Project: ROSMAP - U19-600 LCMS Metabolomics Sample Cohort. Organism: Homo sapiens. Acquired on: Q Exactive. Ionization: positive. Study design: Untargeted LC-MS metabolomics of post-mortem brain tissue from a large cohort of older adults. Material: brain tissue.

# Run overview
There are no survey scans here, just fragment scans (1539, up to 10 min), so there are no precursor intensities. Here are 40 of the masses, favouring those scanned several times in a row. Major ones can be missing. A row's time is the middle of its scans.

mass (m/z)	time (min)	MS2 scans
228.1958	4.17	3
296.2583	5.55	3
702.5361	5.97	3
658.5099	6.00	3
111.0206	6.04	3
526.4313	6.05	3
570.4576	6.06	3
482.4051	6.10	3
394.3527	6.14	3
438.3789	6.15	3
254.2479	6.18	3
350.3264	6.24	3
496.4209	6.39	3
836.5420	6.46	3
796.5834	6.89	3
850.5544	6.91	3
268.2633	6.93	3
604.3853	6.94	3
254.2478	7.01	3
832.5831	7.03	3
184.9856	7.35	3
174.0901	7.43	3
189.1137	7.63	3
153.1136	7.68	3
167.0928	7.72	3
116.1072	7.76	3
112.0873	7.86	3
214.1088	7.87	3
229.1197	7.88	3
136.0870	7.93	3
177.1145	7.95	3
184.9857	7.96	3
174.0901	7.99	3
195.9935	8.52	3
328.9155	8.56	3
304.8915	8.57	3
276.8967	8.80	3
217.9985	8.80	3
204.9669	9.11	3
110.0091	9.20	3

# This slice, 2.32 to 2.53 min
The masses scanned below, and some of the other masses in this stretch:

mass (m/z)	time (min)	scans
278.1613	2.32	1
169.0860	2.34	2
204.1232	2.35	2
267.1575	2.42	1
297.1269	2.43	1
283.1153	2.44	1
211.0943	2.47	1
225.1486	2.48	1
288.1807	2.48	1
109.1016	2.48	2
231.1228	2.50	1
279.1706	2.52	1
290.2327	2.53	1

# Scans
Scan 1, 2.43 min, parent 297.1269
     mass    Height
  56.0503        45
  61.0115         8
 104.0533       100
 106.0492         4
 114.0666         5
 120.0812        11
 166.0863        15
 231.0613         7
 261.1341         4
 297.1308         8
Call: [M+H]+ of C14H20N2O3S: H-Met-Phe-OH, CSCCC(N)C(=O)NC(Cc1ccccc1)C(=O)O, or an isomer much like it.
Peaks: 56.0503 C3H6N+; 61.0115 C2H5S+; 104.0533 C4H10NS+; 106.0492 C3H8NO3+; 120.0812 C8H10N+; 166.0863 C9H12NO2+; 297.1308 C14H21N2O3S+ precursor

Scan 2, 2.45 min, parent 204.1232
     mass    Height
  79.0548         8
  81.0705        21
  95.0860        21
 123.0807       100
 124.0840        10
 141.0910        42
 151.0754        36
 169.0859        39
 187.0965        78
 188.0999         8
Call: The ion is C9H18NO4+.
Peaks: 79.0548 C6H7+; 81.0705 C6H9+; 95.0860 C7H11+; 123.0807 C8H11O+; 141.0910 C8H13O2+; 151.0754 C9H11O2+; 169.0859 C9H13O3+; 187.0965 C9H15O4+

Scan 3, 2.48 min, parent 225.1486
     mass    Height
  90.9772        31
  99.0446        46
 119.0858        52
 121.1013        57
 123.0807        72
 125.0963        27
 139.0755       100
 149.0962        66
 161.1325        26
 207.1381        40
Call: The ion is C13H21O3+.
Peaks: 99.0446 C5H7O2+; 119.0858 C9H11+; 121.1013 C9H13+; 123.0807 C8H11O+; 125.0963 C8H13O+; 139.0755 C8H11O2+; 149.0962 C10H13O+; 161.1325 C12H17+; 207.1381 C13H19O2+

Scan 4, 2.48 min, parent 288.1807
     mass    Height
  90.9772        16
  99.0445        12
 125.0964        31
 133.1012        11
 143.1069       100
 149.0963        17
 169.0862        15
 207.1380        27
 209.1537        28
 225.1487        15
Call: The ion is C14H26NO5+.
Peaks: 99.0445 C5H7O2+; 125.0964 C8H13O+; 133.1012 C10H13+; 143.1069 C8H15O2+; 149.0963 C10H13O+; 169.0862 C9H13O3+; 207.1380 C13H19O2+; 209.1537 C13H21O2+; 225.1487 C13H21O3+

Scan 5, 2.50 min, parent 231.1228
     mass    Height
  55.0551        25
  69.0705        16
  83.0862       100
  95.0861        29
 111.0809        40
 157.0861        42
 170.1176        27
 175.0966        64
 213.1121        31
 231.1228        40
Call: Ion C11H19O5+, likely [M+H]+ of C11H18O5; structure open.
Peaks: 55.0551 C4H7+; 69.0705 C5H9+; 83.0862 C6H11+; 95.0861 C7H11+; 111.0809 C7H11O+; 157.0861 C8H13O3+; 175.0966 C8H15O4+; 213.1121 C11H17O4+; 231.1228 C11H19O5+ precursor
Structure candidates for C11H18O5 [M+H]+, most likely first: 8-(oxiran-2-ylmethoxy)-8-oxooctanoic acid, O=C(O)CCCCCCC(=O)OCC1CO1 (28%); other (72%)

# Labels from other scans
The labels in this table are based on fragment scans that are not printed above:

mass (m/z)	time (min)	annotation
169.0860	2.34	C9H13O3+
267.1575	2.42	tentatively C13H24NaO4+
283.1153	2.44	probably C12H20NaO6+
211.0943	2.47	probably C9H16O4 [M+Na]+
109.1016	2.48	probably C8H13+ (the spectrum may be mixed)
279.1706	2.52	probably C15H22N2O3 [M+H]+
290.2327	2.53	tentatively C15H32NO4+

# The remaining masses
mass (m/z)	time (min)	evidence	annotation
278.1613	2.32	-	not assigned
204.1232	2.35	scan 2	C9H18NO4+
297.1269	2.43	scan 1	H-Met-Phe-OH or an isomer, C14H20N2O3S [M+H]+
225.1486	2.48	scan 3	C13H21O3+
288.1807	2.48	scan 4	C14H26NO5+
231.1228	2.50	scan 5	probably C11H18O5 [M+H]+